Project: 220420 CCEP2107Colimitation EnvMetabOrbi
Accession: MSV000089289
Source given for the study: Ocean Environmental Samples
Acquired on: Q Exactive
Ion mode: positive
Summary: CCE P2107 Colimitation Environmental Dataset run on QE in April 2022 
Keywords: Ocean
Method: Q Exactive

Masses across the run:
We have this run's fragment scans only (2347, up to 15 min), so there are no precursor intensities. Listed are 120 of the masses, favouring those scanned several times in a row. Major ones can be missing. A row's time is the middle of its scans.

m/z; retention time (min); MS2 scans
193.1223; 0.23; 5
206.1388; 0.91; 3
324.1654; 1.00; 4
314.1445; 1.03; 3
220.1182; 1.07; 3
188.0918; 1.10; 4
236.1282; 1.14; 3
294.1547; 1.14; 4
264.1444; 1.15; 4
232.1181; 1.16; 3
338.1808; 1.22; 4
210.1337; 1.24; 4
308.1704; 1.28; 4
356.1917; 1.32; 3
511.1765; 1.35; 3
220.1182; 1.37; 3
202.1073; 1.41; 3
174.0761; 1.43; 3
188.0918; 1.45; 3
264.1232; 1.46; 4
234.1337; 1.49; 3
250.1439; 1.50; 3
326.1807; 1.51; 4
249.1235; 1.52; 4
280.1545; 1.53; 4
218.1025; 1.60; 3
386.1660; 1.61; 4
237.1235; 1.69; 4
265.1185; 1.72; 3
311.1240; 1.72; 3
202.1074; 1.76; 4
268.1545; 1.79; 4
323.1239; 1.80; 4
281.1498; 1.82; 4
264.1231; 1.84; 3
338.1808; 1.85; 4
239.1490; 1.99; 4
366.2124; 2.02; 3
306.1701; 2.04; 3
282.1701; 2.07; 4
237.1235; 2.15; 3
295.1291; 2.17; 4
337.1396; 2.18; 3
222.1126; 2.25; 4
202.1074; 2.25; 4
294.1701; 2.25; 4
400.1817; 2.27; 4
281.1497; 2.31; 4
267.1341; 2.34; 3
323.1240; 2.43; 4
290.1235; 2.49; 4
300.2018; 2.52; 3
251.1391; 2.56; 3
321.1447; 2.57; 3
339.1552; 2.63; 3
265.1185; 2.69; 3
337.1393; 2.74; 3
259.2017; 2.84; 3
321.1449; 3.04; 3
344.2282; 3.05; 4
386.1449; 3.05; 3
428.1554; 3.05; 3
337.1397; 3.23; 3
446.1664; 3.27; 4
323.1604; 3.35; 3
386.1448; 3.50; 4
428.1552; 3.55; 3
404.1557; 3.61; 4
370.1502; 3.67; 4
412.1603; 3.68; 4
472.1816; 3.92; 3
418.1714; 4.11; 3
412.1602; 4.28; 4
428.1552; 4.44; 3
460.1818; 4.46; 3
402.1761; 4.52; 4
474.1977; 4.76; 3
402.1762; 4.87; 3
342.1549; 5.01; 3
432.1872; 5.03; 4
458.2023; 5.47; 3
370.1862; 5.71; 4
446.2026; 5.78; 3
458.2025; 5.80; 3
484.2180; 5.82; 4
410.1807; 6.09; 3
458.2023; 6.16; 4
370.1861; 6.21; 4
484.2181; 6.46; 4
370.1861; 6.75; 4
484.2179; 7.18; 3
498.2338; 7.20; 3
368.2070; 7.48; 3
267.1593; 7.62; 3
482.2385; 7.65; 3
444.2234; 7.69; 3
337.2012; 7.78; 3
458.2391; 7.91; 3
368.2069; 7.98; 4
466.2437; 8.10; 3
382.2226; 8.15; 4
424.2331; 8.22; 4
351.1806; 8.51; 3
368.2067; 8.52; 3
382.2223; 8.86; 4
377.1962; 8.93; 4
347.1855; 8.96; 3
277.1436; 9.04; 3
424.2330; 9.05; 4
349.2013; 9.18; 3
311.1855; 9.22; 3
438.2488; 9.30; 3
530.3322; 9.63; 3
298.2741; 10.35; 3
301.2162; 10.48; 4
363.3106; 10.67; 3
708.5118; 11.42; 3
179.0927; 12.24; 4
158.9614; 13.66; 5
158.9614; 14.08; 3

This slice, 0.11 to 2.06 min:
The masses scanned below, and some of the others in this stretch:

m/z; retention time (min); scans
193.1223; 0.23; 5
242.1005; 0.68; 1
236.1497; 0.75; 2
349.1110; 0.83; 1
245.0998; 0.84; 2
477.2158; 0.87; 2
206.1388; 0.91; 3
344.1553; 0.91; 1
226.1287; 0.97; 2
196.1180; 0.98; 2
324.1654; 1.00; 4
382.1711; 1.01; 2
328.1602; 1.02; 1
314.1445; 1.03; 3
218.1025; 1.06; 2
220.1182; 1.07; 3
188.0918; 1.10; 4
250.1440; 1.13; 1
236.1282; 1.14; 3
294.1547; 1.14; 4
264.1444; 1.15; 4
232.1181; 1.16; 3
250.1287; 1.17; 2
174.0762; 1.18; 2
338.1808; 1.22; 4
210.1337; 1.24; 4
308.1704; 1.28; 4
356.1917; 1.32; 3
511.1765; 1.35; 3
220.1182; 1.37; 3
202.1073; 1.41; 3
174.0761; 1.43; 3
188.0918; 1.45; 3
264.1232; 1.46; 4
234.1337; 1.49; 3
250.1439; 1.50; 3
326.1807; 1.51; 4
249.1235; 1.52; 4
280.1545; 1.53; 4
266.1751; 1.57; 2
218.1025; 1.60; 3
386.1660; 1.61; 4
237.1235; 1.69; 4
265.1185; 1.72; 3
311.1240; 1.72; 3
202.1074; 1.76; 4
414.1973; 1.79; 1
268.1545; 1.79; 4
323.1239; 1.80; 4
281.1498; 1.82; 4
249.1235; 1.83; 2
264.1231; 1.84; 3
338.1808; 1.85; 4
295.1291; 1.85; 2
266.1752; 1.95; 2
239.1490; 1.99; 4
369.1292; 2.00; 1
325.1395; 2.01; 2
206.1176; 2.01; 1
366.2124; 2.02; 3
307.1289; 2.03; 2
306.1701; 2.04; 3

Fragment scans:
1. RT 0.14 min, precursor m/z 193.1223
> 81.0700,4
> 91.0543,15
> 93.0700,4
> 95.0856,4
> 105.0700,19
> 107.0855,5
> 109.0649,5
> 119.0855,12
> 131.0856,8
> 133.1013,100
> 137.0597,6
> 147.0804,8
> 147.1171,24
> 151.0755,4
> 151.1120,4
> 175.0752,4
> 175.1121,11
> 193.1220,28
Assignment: Composition C12H17O2+; not identified further. Confidence 1.00.
Assigned peaks:
- 91.0543 = C7H7+ (C5H10O2 lost)
- 93.0700 = C7H9+ (C5H8O2 lost)
- 95.0856 = C7H11+ (C5H6O2 lost)
- 105.0700 = C8H9+ (C4H8O2 lost)
- 107.0855 = C8H11+ (C4H6O2 lost)
- 109.0649 = C7H9O+ (C5H8O lost)
- 119.0855 = C9H11+ (C3H6O2 lost)
- 131.0856 = C10H11+ (C2H6O2 lost)
- 133.1013 = C10H13+ (C2H4O2 lost)
- 137.0597 = C8H9O2+ (C4H8 lost)
- 147.0804 = C10H11O+ (C2H6O lost)
- 147.1171 = C11H15+ (CH2O2 lost)
- 151.0755 = C9H11O2+ (C3H6 lost)
- 151.1120 = C10H15O+ (C2H2O lost)
- 175.1121 = C12H15O+ (H2O lost)
- 193.1220 = C12H17O2+ precursor

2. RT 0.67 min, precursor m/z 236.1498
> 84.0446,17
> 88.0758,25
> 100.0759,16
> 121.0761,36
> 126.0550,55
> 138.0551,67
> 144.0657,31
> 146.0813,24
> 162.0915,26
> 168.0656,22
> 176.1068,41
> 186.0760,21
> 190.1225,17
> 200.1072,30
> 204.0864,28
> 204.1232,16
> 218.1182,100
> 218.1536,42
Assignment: Losses from the precursor: CH4O to 204.1232. Small ions: 146.0813 C6H12NO3+, 121.0761 C7H9N2+, 100.0759 C5H10NO+, 88.0758 C4H10NO+. No confident formula. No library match.

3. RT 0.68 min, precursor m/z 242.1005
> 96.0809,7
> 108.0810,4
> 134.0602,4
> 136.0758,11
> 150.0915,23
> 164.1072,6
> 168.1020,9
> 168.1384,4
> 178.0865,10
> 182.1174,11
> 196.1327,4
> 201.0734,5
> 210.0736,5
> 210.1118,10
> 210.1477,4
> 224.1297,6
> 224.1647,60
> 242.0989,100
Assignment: Small ions: 168.1020 C9H14NO2+, 164.1072 C10H14NO+, 150.0915 C9H12NO+, 136.0758 C8H10NO+, 108.0810 C7H10N+, 96.0809 C6H10N+. No confident formula. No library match.

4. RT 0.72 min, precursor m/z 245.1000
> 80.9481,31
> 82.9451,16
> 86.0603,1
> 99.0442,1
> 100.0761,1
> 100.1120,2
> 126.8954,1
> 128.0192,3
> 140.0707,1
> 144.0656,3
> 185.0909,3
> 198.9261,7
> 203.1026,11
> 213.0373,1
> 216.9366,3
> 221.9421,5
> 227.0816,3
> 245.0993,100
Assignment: No confident formula. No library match.

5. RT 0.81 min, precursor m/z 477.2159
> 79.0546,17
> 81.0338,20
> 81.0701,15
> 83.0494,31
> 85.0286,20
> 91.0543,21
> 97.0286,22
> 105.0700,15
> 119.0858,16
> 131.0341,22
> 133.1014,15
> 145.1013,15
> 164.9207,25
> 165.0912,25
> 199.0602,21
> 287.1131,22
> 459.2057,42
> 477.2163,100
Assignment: Losses from the precursor: H2O to 459.2057. Small ions: 165.0912 C10H13O2+, 145.1013 C11H13+, 133.1014 C10H13+, 131.0341 C5H7O4+, 119.0858 C9H11+, 105.0700 C8H9+, 97.0286 C5H5O2+, 91.0543 C7H7+, 85.0286 C4H5O2+, 83.0494 C5H7O+, 81.0701 C6H9+, 81.0338 C5H5O+, 79.0546 C6H7+. Ranked ion formulas (unconfirmed): C22H39O7P2+ 0.31; C22H37O9S+ 0.21. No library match.

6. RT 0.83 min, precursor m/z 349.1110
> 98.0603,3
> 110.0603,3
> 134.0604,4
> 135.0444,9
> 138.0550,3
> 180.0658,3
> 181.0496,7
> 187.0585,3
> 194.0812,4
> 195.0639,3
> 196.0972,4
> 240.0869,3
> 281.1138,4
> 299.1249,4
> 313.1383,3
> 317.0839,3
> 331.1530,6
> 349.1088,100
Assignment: Tentative composition C12H22NaO10+. This ion alone may not settle the call.

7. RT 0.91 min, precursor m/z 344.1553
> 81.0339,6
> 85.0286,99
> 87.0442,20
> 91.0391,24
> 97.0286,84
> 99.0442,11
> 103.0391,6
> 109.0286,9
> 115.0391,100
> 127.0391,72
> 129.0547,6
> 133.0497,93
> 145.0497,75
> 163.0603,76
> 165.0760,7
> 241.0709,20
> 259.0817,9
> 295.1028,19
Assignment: Ion C12H26NO10+, likely [M+NH4]+ of C12H22O10; structure open. Confidence 1.00. Likely class: Organooxygen compounds.
Assigned peaks:
- 81.0339 = C5H5O+
- 85.0286 = C4H5O2+
- 87.0442 = C4H7O2+
- 91.0391 = C3H7O3+
- 97.0286 = C5H5O2+
- 99.0442 = C5H7O2+
- 103.0391 = C4H7O3+
- 109.0286 = C6H5O2+
- 115.0391 = C5H7O3+
- 127.0391 = C6H7O3+
- 129.0547 = C6H9O3+
- 133.0497 = C5H9O4+
- 145.0497 = C6H9O4+
- 163.0603 = C6H11O5+ (C6H15NO5 lost)
- 165.0760 = C6H13O5+ (C6H13NO5 lost)
- 241.0709 = C11H13O6+
- 259.0817 = C11H15O7+
- 295.1028 = C11H19O9+

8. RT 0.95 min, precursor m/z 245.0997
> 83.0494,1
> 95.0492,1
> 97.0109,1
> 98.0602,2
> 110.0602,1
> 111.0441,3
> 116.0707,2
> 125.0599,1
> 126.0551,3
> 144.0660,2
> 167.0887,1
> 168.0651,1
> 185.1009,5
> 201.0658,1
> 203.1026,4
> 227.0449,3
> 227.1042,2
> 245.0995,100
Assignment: Small ions: 126.0551 C6H8NO2+, 116.0707 C5H10NO2+, 110.0602 C6H8NO+, 98.0602 C5H8NO+, 95.0492 C6H7O+, 83.0494 C5H7O+. No confident formula. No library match.

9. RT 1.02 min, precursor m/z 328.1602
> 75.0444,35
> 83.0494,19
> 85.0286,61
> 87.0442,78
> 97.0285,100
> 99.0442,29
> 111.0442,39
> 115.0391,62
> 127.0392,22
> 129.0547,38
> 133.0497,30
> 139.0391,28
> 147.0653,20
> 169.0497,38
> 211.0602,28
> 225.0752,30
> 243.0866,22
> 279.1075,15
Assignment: Ion C12H26NO9+, likely [M+NH4]+ of C12H22O9; structure open. Confidence 0.98. Likely class: Organooxygen compounds.
Assigned peaks:
- 75.0444 = C3H7O2+
- 83.0494 = C5H7O+
- 85.0286 = C4H5O2+
- 87.0442 = C4H7O2+
- 97.0285 = C5H5O2+
- 99.0442 = C5H7O2+
- 111.0442 = C6H7O2+
- 115.0391 = C5H7O3+
- 127.0392 = C6H7O3+
- 129.0547 = C6H9O3+
- 133.0497 = C5H9O4+ (C7H17NO5 lost)
- 139.0391 = C7H7O3+
- 147.0653 = C6H11O4+ (C6H15NO5 lost)
- 169.0497 = C8H9O4+
- 211.0602 = C10H11O5+
- 225.0752 = C11H13O5+
- 243.0866 = C11H15O6+
- 279.1075 = C11H19O8+

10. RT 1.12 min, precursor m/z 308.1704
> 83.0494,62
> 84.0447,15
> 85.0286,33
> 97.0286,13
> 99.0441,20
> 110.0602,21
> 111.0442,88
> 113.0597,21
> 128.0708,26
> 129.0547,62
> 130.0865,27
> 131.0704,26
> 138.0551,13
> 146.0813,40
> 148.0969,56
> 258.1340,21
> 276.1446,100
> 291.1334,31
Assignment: Tentative composition C13H26NO7+. The call may need more than this one scan. Confidence 0.53.
Assigned peaks:
- 83.0494 = C5H7O+
- 85.0286 = C4H5O2+
- 97.0286 = C5H5O2+
- 99.0441 = C5H7O2+
- 111.0442 = C6H7O2+
- 113.0597 = C6H9O2+ (C7H17NO5 lost)
- 129.0547 = C6H9O3+ (C7H17NO4 lost)
- 131.0704 = C6H11O3+ (C7H15NO4 lost)
- 258.1340 = C12H20NO5+
- 276.1446 = C12H22NO6+ (CH4O lost)

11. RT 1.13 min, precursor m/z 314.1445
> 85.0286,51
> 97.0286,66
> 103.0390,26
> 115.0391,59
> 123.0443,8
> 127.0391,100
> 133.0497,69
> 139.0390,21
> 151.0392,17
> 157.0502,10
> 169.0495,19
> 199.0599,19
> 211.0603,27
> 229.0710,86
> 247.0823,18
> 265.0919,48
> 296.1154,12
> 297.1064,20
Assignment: [M+NH4]+ of C11H20O9; a weak lead is COC(=O)C1(OC)CC(O)C(O)C(C(O)C(O)CO)O1 or something close to it. Confidence 0.50. Likely class: Organooxygen compounds.
Assigned peaks:
- 85.0286 = C4H5O2+
- 97.0286 = C5H5O2+
- 103.0390 = C4H7O3+
- 115.0391 = C5H7O3+
- 123.0443 = C7H7O2+
- 127.0391 = C6H7O3+
- 133.0497 = C5H9O4+ (C6H15NO5 lost)
- 139.0390 = C7H7O3+
- 151.0392 = C8H7O3+
- 157.0502 = C7H9O4+
- 169.0495 = C8H9O4+
- 199.0599 = C9H11O5+
- 211.0603 = C10H11O5+
- 229.0710 = C10H13O6+
- 247.0823 = C10H15O7+
- 265.0919 = C10H17O8+
Structure candidates for C11H20O9 [M+NH4]+, most likely first:
- COC(=O)C1(OC)CC(O)C(O)C(C(O)C(O)CO)O1 (0.20)
- not listed (0.80)

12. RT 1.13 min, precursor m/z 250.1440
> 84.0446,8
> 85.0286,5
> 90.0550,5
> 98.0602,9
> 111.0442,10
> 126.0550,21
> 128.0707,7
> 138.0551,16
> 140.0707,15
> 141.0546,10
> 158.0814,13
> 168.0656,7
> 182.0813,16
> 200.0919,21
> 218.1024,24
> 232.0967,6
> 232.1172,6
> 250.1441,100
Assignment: Composition C14H20NO3+; not identified further. Confidence 1.00.
Assigned peaks:
- 84.0446 = C4H6NO+ (C10H14O2 lost)
- 85.0286 = C4H5O2+ (C10H15NO lost)
- 90.0550 = C3H8NO2+ (C11H12O lost)
- 98.0602 = C5H8NO+ (C9H12O2 lost)
- 111.0442 = C6H7O2+ (C8H13NO lost)
- 126.0550 = C6H8NO2+ (C8H12O lost)
- 128.0707 = C6H10NO2+ (C8H10O lost)
- 138.0551 = C7H8NO2+ (C7H12O lost)
- 140.0707 = C7H10NO2+ (C7H10O lost)
- 141.0546 = C7H9O3+ (C7H11N lost)
- 158.0814 = C7H12NO3+ (C7H8 lost)
- 168.0656 = C8H10NO3+ (C6H10 lost)
- 182.0813 = C9H12NO3+ (C5H8 lost)
- 250.1441 = C14H20NO3+ precursor

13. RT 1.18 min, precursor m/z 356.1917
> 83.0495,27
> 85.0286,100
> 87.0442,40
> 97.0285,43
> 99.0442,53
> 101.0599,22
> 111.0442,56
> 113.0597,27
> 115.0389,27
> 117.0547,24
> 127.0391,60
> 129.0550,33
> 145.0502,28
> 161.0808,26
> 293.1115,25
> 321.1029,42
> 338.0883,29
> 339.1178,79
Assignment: Ion C14H30NO9+, likely [M+NH4]+ of C14H26O9; structure open. Confidence 0.90.
Assigned peaks:
- 83.0495 = C5H7O+
- 85.0286 = C4H5O2+
- 87.0442 = C4H7O2+
- 97.0285 = C5H5O2+
- 99.0442 = C5H7O2+
- 101.0599 = C5H9O2+
- 111.0442 = C6H7O2+
- 113.0597 = C6H9O2+
- 115.0389 = C5H7O3+
- 117.0547 = C5H9O3+
- 127.0391 = C6H7O3+
- 129.0550 = C6H9O3+
- 145.0502 = C6H9O4+
- 161.0808 = C7H13O4+ (C7H17NO5 lost)

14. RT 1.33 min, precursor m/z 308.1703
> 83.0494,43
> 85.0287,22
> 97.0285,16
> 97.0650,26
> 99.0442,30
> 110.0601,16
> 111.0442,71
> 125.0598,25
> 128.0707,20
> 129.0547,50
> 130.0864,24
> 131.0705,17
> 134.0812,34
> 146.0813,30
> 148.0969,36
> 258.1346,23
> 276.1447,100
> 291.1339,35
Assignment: Losses from the precursor: CH4O to 276.1447. Ranked ion formulas (unconfirmed): C13H26NO7+ 0.84. Under C13H26NO7+: assigned product ions: 276.1447 C12H22NO6+, 258.1346 C12H20NO5+, 131.0705 C6H11O3+, 129.0547 C6H9O3+, 125.0598 C7H9O2+, 111.0442 C6H7O2+, 99.0442 C5H7O2+, 97.0650 C6H9O+, 97.0285 C5H5O2+, 85.0287 C4H5O2+, 83.0494 C5H7O+. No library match.

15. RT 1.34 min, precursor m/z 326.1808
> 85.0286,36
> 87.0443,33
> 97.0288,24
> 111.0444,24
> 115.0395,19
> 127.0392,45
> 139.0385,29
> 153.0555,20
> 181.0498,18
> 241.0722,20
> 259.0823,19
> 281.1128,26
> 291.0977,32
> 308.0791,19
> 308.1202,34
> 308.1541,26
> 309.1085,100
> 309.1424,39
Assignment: Small ions: 115.0395 C5H7O3+, 111.0444 C6H7O2+, 97.0288 C5H5O2+, 87.0443 C4H7O2+, 85.0286 C4H5O2+. No confident formula. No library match.

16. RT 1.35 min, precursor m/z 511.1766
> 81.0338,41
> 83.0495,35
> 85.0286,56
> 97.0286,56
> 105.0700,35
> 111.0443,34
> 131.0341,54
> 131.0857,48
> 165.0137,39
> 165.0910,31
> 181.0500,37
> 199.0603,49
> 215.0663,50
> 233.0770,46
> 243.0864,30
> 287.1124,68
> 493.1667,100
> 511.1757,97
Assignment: Losses from the precursor: H2O to 493.1667. Small ions: 131.0857 C10H11+, 131.0341 C5H7O4+, 111.0443 C6H7O2+, 105.0700 C8H9+, 97.0286 C5H5O2+, 85.0286 C4H5O2+, 83.0495 C5H7O+, 81.0338 C5H5O+. No confident formula. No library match.

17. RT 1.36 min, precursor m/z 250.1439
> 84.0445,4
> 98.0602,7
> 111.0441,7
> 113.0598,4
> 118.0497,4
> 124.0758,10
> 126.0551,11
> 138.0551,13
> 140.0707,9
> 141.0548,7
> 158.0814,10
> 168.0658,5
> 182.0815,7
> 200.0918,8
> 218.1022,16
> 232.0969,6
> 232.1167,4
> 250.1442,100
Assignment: Composition C14H20NO3+; not identified further. Confidence 1.00.
Assigned peaks:
- 84.0445 = C4H6NO+ (C10H14O2 lost)
- 98.0602 = C5H8NO+ (C9H12O2 lost)
- 111.0441 = C6H7O2+ (C8H13NO lost)
- 113.0598 = C6H9O2+ (C8H11NO lost)
- 118.0497 = C4H8NO3+ (C10H12 lost)
- 124.0758 = C7H10NO+ (C7H10O2 lost)
- 126.0551 = C6H8NO2+ (C8H12O lost)
- 138.0551 = C7H8NO2+ (C7H12O lost)
- 140.0707 = C7H10NO2+ (C7H10O lost)
- 141.0548 = C7H9O3+ (C7H11N lost)
- 158.0814 = C7H12NO3+ (C7H8 lost)
- 168.0658 = C8H10NO3+ (C6H10 lost)
- 182.0815 = C9H12NO3+ (C5H8 lost)
- 250.1442 = C14H20NO3+ precursor

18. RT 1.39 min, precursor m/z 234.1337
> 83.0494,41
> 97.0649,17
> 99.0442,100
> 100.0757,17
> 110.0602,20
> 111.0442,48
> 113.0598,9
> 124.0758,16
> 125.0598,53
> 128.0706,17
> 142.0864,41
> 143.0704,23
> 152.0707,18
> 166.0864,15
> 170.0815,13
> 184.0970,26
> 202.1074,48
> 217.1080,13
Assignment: [M+H]+ of C10H19NO5; a weak lead is N-(4-hydroxy-2,5-dimethoxy-6-methyloxan-3-yl)acetamide, COC1OC(C)C(OC)C(O)C1NC(C)=O or something close to it. Confidence 0.51. Likely class: Organooxygen compounds.
Assigned peaks:
- 83.0494 = C5H7O+ (C5H13NO4 lost)
- 97.0649 = C6H9O+ (C4H11NO4 lost)
- 99.0442 = C5H7O2+ (C5H13NO3 lost)
- 100.0757 = C5H10NO+ (C5H10O4 lost)
- 110.0602 = C6H8NO+
- 111.0442 = C6H7O2+
- 113.0598 = C6H9O2+ (C4H11NO3 lost)
- 124.0758 = C7H10NO+
- 125.0598 = C7H9O2+
- 128.0706 = C6H10NO2+ (C4H10O3 lost)
- 142.0864 = C7H12NO2+ (C3H8O3 lost)
- 143.0704 = C7H11O3+ (C3H9NO2 lost)
- 152.0707 = C8H10NO2+
- 166.0864 = C9H12NO2+
- 170.0815 = C8H12NO3+
- 184.0970 = C9H14NO3+
- 202.1074 = C9H16NO4+ (CH4O lost)
- 217.1080 = C10H17O5+ (NH3 lost)

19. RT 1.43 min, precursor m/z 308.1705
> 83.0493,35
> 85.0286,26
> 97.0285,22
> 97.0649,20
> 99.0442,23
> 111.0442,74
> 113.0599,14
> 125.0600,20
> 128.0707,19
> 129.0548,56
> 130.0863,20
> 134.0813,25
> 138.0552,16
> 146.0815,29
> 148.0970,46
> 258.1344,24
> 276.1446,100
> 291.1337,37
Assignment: Tentative composition C13H26NO7+. The call may need more than this one scan. Confidence 0.64.
Assigned peaks:
- 83.0493 = C5H7O+
- 85.0286 = C4H5O2+
- 97.0285 = C5H5O2+
- 97.0649 = C6H9O+
- 99.0442 = C5H7O2+
- 111.0442 = C6H7O2+
- 113.0599 = C6H9O2+ (C7H17NO5 lost)
- 125.0600 = C7H9O2+
- 129.0548 = C6H9O3+ (C7H17NO4 lost)
- 258.1344 = C12H20NO5+
- 276.1446 = C12H22NO6+ (CH4O lost)

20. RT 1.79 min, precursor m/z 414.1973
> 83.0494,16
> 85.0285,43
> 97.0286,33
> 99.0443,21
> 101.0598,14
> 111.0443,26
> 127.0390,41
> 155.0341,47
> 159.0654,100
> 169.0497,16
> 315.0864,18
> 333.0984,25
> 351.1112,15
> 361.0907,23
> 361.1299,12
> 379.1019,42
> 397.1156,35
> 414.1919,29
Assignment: Ion C16H32NO11+, likely [M+NH4]+ of C16H28O11; structure open. Confidence 0.92.
Assigned peaks:
- 83.0494 = C5H7O+
- 85.0285 = C4H5O2+
- 97.0286 = C5H5O2+
- 99.0443 = C5H7O2+
- 101.0598 = C5H9O2+
- 111.0443 = C6H7O2+
- 127.0390 = C6H7O3+
- 155.0341 = C7H7O4+
- 159.0654 = C7H11O4+
- 169.0497 = C8H9O4+

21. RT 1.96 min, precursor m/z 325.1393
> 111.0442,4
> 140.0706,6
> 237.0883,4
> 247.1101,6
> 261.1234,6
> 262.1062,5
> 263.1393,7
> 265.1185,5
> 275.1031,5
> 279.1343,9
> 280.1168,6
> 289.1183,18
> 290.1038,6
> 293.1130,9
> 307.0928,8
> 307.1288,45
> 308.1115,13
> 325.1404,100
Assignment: Composition C15H21N2O6+; not identified further. Confidence 0.99.
Assigned peaks:
- 111.0442 = C6H7O2+
- 140.0706 = C7H10NO2+ (C8H11NO4 lost)
- 261.1234 = C14H17N2O3+ (CH2O2 + H2O lost)
- 263.1393 = C14H19N2O3+ (CH2O3 lost)
- 265.1185 = C13H17N2O4+ (C2H4O2 lost)
- 275.1031 = C14H15N2O4+
- 279.1343 = C14H19N2O4+ (CH2O2 lost)
- 289.1183 = C15H17N2O4+ (2 H2O lost)
- 293.1130 = C14H17N2O5+ (CH4O lost)
- 307.1288 = C15H19N2O5+ (H2O lost)
- 325.1404 = C15H21N2O6+ precursor

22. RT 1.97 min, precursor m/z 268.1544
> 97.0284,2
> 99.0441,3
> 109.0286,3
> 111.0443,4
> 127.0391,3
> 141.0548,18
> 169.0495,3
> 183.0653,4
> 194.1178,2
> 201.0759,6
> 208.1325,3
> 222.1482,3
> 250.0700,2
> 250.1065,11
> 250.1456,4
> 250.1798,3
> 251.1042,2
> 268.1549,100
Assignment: Composition C14H22NO4+; not identified further. Confidence 0.99.
Assigned peaks:
- 97.0284 = C5H5O2+ (C9H17NO2 lost)
- 99.0441 = C5H7O2+ (C9H15NO2 lost)
- 109.0286 = C6H5O2+ (C8H17NO2 lost)
- 111.0443 = C6H7O2+ (C8H15NO2 lost)
- 127.0391 = C6H7O3+ (C8H15NO lost)
- 141.0548 = C7H9O3+ (C7H13NO lost)
- 169.0495 = C8H9O4+ (C6H13N lost)
- 183.0653 = C9H11O4+ (C5H11N lost)
- 194.1178 = C11H16NO2+ (C3H6O2 lost)
- 208.1325 = C12H18NO2+ (C2H4O2 lost)
- 222.1482 = C13H20NO2+ (CH2O2 lost)
- 268.1549 = C14H22NO4+ precursor

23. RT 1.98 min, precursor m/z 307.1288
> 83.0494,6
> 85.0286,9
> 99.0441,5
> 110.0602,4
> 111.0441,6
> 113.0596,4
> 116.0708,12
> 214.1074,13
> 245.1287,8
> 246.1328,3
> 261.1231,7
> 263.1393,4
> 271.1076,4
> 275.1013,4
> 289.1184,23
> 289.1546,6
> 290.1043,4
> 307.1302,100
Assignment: Composition C15H19N2O5+; not identified further. Confidence 0.99.
Assigned peaks:
- 83.0494 = C5H7O+
- 85.0286 = C4H5O2+
- 99.0441 = C5H7O2+
- 110.0602 = C6H8NO+ (C9H11NO4 lost)
- 111.0441 = C6H7O2+ (C9H12N2O3 lost)
- 113.0596 = C6H9O2+ (C9H10N2O3 lost)
- 116.0708 = C5H10NO2+ (C10H9NO3 lost)
- 214.1074 = C10H16NO4+ (C5H3NO lost)
- 245.1287 = C14H17N2O2+ (CH2O3 lost)
- 261.1231 = C14H17N2O3+ (CH2O2 lost)
- 263.1393 = C14H19N2O3+ (CO2 lost)
- 271.1076 = C15H15N2O3+ (2 H2O lost)
- 289.1184 = C15H17N2O4+ (H2O lost)
- 307.1302 = C15H19N2O5+ precursor

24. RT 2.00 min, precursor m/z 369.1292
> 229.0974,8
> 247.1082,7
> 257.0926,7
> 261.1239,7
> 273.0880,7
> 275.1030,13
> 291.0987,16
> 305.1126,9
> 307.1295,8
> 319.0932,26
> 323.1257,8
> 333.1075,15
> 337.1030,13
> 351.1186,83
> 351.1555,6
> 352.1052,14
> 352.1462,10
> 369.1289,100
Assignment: Ion C16H21N2O8+, likely [M+H]+ of C16H20N2O8; structure open. Confidence 0.82.
Assigned peaks:
- 229.0974 = C13H13N2O2+ (C3H8O6 lost)
- 247.1082 = C13H15N2O3+ (C3H6O5 lost)
- 257.0926 = C14H13N2O3+
- 261.1239 = C14H17N2O3+ (C2H4O5 lost)
- 273.0880 = C14H13N2O4+
- 275.1030 = C14H15N2O4+ (C2H6O4 lost)
- 291.0987 = C14H15N2O5+ (C2H6O3 lost)
- 305.1126 = C15H17N2O5+ (CH2O2 + H2O lost)
- 307.1295 = C15H19N2O5+ (CH2O3 lost)
- 319.0932 = C15H15N2O6+
- 337.1030 = C15H17N2O7+ (CH4O lost)
- 351.1186 = C16H19N2O7+ (H2O lost)
- 369.1289 = C16H21N2O8+ precursor

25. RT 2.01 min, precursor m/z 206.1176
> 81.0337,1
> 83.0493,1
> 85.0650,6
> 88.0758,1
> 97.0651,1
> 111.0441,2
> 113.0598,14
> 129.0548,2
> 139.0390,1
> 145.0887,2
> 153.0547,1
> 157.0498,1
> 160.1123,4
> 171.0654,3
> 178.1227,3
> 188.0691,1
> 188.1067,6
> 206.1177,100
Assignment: Composition C12H16NO2+; not identified further. Confidence 0.99.
Assigned peaks:
- 81.0337 = C5H5O+ (C7H11NO lost)
- 83.0493 = C5H7O+ (C7H9NO lost)
- 85.0650 = C5H9O+ (C7H7NO lost)
- 88.0758 = C4H10NO+ (C8H6O lost)
- 97.0651 = C6H9O+ (C6H7NO lost)
- 111.0441 = C6H7O2+ (C6H9N lost)
- 113.0598 = C6H9O2+ (C6H7N lost)
- 145.0887 = C10H11N+•
- 160.1123 = C11H14N+ (CH2O2 lost)
- 178.1227 = C11H16NO+ (CO lost)
- 188.1067 = C12H14NO+ (H2O lost)
- 206.1177 = C12H16NO2+ precursor

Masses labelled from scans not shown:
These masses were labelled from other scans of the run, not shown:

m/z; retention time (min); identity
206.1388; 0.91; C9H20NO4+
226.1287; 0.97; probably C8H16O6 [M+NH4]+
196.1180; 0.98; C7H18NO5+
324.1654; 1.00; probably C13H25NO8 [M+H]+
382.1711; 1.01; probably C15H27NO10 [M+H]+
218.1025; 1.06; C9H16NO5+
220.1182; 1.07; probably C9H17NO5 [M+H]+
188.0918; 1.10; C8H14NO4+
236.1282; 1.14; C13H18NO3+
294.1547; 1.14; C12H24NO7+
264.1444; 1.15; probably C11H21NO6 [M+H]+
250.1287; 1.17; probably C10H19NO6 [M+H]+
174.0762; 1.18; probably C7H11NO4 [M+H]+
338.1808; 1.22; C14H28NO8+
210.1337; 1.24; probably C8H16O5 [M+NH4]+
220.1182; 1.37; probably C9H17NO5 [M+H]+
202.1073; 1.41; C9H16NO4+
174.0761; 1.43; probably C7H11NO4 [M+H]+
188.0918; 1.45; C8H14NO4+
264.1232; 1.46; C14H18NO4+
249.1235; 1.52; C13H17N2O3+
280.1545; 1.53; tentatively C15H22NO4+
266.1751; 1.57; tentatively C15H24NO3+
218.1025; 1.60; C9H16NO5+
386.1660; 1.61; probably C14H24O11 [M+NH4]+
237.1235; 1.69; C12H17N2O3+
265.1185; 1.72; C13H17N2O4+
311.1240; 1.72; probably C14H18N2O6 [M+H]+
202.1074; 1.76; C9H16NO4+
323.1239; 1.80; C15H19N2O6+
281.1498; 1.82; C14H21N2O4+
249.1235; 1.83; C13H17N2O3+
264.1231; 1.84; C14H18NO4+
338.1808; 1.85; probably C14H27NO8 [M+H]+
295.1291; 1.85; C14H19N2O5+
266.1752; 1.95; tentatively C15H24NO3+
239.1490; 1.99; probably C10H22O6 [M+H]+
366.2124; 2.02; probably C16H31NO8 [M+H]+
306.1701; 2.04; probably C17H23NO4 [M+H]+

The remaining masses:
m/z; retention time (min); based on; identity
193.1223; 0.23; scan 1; C12H17O2+
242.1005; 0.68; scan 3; not assigned
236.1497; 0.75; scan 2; not assigned
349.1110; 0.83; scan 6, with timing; probably [M+Na]+ of the molecule that gives 344.1553 (C12H22O10)
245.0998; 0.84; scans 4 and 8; not assigned
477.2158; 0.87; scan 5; not assigned
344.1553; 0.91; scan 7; probably C12H22O10 [M+NH4]+
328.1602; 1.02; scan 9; probably C12H22O9 [M+NH4]+
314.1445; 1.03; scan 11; tentatively COC(=O)C1(OC)CC(O)C(O)C(C(O)C(O)CO)O1 or an isomer, C11H20O9 [M+NH4]+
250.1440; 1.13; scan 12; C14H20NO3+
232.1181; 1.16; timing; probably [M+H-H2O]+ of the molecule that gives 250.1287 (C10H19NO6)
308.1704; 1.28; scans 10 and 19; tentatively C13H26NO7+
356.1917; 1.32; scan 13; probably C14H26O9 [M+NH4]+
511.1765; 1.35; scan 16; not assigned
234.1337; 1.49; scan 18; tentatively N-(4-hydroxy-2,5-dimethoxy-6-methyloxan-3-yl)acetamide or an isomer, C10H19NO5 [M+H]+
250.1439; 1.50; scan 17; C14H20NO3+
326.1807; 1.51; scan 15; not assigned
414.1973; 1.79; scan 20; probably C16H28O11 [M+NH4]+
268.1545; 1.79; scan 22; C14H22NO4+
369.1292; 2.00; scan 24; probably C16H20N2O8 [M+H]+
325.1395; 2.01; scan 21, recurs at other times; C15H21N2O6+ (perhaps background, or a peak's tail)
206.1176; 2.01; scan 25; C12H16NO2+
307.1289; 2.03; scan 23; C15H19N2O5+

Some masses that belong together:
- At 0.91 min, 2 masses probably come from one molecule, C12H22O10: 344.1553 [M+NH4]+ and 349.1110 [M+Na]+.
- At 1.17 min, 2 masses probably come from one molecule, C10H19NO6: 250.1287 [M+H]+ and 232.1181 [M+H-H2O]+.